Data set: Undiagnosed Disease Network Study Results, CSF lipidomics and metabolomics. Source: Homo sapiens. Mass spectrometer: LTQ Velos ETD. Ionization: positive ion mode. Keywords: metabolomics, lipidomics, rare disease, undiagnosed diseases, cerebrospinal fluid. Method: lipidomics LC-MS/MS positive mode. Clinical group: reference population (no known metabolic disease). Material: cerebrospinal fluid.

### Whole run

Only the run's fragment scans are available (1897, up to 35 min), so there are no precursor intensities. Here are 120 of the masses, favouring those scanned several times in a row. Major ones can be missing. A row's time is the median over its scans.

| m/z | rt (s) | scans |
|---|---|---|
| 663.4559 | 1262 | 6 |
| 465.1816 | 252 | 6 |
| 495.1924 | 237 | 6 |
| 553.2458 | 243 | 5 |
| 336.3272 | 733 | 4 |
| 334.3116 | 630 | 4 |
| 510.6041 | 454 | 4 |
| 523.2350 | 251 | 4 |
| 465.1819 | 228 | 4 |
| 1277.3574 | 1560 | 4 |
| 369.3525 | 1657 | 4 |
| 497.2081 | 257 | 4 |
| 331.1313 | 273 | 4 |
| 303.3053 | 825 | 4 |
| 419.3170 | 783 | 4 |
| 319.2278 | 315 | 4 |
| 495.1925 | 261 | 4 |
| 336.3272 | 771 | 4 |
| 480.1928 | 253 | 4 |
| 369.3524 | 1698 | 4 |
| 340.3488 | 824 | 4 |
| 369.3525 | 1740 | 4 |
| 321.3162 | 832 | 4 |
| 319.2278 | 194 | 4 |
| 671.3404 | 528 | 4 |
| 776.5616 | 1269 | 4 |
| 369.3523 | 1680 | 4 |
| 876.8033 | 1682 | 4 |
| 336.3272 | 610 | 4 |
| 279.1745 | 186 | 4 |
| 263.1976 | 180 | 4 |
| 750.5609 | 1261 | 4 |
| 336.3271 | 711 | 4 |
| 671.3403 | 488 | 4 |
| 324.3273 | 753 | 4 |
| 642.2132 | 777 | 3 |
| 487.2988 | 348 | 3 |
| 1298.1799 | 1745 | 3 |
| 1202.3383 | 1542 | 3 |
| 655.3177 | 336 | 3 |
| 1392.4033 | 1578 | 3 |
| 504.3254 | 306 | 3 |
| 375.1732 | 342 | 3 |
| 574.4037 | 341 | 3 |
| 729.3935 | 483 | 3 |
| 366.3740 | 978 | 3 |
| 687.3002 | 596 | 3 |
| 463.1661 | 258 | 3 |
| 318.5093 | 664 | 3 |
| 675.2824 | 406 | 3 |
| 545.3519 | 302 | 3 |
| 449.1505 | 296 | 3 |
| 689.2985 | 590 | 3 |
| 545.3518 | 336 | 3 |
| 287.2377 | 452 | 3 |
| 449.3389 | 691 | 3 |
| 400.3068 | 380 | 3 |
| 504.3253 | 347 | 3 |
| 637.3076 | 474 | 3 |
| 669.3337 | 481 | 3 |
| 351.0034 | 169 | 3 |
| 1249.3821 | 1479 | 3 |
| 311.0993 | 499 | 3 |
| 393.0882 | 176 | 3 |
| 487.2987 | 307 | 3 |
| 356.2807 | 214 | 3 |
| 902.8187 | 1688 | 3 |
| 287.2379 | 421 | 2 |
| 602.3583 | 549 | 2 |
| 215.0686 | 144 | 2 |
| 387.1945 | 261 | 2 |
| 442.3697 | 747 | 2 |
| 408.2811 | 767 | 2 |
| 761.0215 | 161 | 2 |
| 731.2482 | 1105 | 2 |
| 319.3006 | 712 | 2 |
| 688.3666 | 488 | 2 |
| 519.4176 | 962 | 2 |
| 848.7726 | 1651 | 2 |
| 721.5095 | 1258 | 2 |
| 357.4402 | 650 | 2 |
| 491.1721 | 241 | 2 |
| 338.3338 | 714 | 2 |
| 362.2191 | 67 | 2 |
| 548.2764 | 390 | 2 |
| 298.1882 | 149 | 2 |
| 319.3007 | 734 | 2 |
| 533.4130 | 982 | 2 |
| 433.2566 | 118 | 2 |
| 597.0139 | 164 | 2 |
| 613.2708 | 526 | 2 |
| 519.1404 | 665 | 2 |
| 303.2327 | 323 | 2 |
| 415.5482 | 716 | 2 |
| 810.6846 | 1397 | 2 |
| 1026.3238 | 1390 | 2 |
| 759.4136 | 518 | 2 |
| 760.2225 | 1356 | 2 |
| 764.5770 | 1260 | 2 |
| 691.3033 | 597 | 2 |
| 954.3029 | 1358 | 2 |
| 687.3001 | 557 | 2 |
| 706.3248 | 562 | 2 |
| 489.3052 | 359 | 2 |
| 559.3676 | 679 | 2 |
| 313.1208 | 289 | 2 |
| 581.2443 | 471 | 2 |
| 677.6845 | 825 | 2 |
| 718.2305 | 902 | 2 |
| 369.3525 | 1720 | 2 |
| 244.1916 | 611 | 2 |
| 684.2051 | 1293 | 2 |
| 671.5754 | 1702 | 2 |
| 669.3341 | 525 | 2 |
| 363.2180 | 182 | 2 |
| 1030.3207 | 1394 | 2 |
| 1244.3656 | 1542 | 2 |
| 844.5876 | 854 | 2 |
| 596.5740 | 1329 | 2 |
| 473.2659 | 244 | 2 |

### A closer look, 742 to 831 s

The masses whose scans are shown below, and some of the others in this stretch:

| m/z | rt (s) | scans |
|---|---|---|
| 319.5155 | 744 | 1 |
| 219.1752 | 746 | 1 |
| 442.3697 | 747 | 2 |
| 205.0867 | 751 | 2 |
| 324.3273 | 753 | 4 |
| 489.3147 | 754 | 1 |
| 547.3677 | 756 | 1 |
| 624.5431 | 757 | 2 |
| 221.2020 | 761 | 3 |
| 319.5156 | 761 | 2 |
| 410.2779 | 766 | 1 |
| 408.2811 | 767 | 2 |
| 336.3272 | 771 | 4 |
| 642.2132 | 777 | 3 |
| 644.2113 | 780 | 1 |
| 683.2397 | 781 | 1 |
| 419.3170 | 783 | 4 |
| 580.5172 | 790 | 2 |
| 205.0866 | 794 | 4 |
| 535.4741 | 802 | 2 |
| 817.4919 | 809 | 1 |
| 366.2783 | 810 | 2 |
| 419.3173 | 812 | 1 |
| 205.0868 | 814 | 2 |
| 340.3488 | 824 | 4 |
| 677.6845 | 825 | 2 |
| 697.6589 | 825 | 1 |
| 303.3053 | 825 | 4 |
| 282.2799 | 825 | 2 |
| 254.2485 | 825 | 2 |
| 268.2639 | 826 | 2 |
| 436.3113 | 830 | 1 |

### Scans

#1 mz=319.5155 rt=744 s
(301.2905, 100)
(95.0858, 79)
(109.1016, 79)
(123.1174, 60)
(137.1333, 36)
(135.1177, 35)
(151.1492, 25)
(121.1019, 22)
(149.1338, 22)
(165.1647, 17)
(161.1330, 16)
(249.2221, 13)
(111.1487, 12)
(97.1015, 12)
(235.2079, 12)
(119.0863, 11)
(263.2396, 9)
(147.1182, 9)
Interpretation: By mass alone: 119.0863 C9H11+, 109.1016 C8H13+, 97.1015 C7H13+, 95.0858 C7H11+. Formula: undetermined. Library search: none.

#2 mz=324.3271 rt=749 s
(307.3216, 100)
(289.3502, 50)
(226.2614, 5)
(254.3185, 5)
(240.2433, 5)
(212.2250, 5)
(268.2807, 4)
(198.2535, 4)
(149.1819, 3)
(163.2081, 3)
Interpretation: Composition C21H42NO+; not identified further. A better scan would help confirm this.

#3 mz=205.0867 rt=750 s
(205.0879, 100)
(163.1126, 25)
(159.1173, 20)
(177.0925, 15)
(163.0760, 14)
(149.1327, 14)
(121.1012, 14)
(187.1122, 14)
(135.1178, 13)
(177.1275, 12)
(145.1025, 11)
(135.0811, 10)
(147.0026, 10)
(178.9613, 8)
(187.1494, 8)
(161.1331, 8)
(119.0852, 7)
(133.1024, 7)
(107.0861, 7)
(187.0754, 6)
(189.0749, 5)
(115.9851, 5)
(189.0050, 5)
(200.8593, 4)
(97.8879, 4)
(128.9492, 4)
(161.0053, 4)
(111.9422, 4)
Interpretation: Tentative composition C12H13O3+.

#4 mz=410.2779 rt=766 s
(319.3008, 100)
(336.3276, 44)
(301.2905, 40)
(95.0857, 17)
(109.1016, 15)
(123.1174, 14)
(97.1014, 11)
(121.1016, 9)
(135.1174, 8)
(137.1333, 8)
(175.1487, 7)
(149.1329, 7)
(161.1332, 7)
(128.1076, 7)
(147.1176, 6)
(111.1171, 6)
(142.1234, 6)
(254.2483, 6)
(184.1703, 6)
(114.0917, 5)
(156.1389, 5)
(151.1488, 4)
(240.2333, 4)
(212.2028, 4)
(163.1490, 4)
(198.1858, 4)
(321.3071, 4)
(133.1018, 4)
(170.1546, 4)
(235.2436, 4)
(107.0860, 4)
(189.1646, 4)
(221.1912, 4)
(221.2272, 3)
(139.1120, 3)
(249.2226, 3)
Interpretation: By mass alone: 161.1332 C12H17+, 149.1329 C11H17+, 147.1176 C11H15+, 142.1234 C8H16NO+, 137.1333 C10H17+, 135.1174 C10H15+, 128.1076 C7H14NO+, 123.1174 C9H15+, 121.1016 C9H13+, 111.1171 C8H15+, 109.1016 C8H13+, 97.1014 C7H13+, 95.0857 C7H11+. Formula: undetermined. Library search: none.

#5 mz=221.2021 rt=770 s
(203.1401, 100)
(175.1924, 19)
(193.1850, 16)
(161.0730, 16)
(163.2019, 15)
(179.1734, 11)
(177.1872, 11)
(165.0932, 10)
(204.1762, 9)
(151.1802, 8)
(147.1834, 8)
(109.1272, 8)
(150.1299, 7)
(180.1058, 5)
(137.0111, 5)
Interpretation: Tentative composition C14H25N2+. A better scan would help confirm this.

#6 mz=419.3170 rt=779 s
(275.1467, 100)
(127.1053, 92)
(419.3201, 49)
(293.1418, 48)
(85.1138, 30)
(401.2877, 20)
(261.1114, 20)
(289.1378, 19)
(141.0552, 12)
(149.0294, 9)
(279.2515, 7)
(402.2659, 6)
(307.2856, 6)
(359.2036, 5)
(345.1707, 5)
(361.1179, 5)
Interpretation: Tentative composition C26H43O4+. A better scan would help confirm this. Much of the strong signal is not assigned to this ion.

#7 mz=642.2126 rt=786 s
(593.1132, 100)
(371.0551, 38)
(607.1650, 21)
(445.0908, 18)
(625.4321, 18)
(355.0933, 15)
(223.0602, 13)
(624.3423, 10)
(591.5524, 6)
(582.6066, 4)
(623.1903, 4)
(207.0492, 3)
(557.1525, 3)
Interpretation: Reads as siloxane background ion. A better scan would help confirm this.

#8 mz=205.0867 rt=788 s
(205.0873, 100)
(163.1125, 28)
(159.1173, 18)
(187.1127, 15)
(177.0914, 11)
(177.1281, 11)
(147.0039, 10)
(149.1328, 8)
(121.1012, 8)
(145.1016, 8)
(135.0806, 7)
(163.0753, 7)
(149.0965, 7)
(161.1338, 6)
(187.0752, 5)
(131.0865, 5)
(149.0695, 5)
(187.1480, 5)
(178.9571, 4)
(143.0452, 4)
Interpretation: Tentative composition C12H13O3+. A better scan would help confirm this.

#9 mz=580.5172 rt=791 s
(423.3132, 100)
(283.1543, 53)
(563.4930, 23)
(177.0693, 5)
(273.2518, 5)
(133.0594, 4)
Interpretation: Tentative composition C32H70NO7+. A better scan would help confirm this. Much of the strong signal is not assigned to this ion.

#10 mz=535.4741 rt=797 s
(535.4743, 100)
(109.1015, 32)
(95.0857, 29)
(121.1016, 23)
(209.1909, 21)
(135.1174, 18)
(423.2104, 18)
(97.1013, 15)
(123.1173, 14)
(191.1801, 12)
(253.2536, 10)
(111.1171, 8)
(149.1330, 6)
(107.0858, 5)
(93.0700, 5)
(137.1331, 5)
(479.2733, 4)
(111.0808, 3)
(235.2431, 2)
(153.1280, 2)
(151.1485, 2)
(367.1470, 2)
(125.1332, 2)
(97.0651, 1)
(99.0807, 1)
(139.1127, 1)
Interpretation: Tentative composition C34H63O4+.
Peak formulas, by exact mass:
- 93.0700 C7H9+
- 95.0857 C7H11+
- 97.0651 C6H9O+
- 97.1013 C7H13+
- 99.0807 C6H11O+
- 107.0858 C8H11+
- 109.1015 C8H13+
- 111.0808 C7H11O+
- 111.1171 C8H15+
- 121.1016 C9H13+
- 123.1173 C9H15+
- 125.1332 C9H17+
- 135.1174 C10H15+
- 137.1331 C10H17+
- 149.1330 C11H17+
- 151.1485 C11H19+
- 153.1280 C10H17O+
- 191.1801 C14H23+
- 209.1909 C14H25O+
- 235.2431 C17H31+
- 253.2536 C17H33O+
- 535.4743 C34H63O4+ (precursor)

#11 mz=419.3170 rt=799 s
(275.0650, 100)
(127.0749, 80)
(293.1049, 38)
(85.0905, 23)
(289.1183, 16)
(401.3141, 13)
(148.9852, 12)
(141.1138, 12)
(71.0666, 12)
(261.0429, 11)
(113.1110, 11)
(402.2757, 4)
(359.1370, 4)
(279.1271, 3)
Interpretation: Composition C26H43O4+; not identified further. A better scan would help confirm this. Much of the strong signal is not assigned to this ion.

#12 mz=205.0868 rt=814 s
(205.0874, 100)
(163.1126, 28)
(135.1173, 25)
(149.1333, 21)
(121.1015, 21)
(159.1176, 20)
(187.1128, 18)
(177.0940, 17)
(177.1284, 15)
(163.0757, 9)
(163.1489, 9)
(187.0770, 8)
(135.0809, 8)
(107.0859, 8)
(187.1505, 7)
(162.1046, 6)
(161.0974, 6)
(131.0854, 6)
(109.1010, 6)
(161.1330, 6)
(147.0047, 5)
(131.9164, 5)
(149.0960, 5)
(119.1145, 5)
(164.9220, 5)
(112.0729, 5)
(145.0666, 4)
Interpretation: Composition C12H13O3+; not identified further. A better scan would help confirm this.

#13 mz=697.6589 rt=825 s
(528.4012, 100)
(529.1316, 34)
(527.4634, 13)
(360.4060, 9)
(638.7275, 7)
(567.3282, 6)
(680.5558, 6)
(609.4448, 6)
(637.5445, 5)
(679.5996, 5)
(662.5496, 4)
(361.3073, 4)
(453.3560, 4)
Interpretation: Composition C44H86N2NaO2+; not identified further. This ion alone may not settle the call. Much of the strong signal is not assigned to this ion.

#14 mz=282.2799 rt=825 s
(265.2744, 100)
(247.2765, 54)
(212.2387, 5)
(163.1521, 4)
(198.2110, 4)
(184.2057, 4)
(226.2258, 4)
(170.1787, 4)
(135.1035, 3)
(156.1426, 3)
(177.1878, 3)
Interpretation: Tentative composition C18H36NO+. A better scan would help confirm this.

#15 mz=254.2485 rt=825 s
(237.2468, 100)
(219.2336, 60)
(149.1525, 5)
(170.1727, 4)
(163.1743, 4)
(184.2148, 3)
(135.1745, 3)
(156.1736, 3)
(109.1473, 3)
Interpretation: C16H32NO+; most likely C16H31NO as [M+H]+. No structure assigned. A better scan would help confirm this.

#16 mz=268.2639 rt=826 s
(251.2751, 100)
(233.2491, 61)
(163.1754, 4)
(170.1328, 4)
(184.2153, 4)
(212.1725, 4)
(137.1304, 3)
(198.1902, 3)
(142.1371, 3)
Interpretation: Composition C17H34NO+; not identified further. A better scan would help confirm this. Much of the strong signal is not assigned to this ion.

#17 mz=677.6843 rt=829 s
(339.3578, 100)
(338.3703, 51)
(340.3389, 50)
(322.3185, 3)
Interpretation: Tentative composition C44H87N2O2+. What was isolated is the M+2 isotope of that ion.

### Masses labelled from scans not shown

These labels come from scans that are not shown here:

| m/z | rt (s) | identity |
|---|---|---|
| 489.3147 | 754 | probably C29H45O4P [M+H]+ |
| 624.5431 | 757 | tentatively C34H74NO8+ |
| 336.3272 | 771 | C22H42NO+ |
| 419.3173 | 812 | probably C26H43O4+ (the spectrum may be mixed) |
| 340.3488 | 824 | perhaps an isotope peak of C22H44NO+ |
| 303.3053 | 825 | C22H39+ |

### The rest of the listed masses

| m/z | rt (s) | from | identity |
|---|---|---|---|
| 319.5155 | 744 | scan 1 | unknown |
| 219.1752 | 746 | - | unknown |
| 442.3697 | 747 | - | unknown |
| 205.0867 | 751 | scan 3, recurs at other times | tentatively C12H13O3+ (perhaps background, or a peak's tail) |
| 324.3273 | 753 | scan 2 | probably C21H42NO+ |
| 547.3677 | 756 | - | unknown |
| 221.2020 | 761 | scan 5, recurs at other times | tentatively C14H25N2+ (perhaps background, or a peak's tail) |
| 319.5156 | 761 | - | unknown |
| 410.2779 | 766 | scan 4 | unknown |
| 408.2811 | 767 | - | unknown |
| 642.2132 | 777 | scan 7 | probably a siloxane background ion |
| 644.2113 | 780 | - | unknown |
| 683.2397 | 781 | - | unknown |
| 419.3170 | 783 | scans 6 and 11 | tentatively C26H43O4+ (the spectrum may be mixed) |
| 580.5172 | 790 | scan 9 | tentatively C32H70NO7+ (the spectrum may be mixed) |
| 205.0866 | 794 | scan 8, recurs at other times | tentatively C12H13O3+ (perhaps background, or a peak's tail) |
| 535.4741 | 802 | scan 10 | tentatively C34H63O4+ |
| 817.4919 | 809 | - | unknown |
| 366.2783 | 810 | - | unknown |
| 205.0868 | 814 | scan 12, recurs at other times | probably C12H13O3+ (perhaps background, or a peak's tail) |
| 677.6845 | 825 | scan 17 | perhaps an isotope peak of C44H87N2O2+ |
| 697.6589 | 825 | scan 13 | probably C44H86N2NaO2+ (the spectrum may be mixed) |
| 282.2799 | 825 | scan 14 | tentatively C18H36NO+ |
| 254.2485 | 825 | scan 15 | probably C16H31NO [M+H]+ |
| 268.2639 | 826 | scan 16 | probably C17H34NO+ (the spectrum may be mixed) |
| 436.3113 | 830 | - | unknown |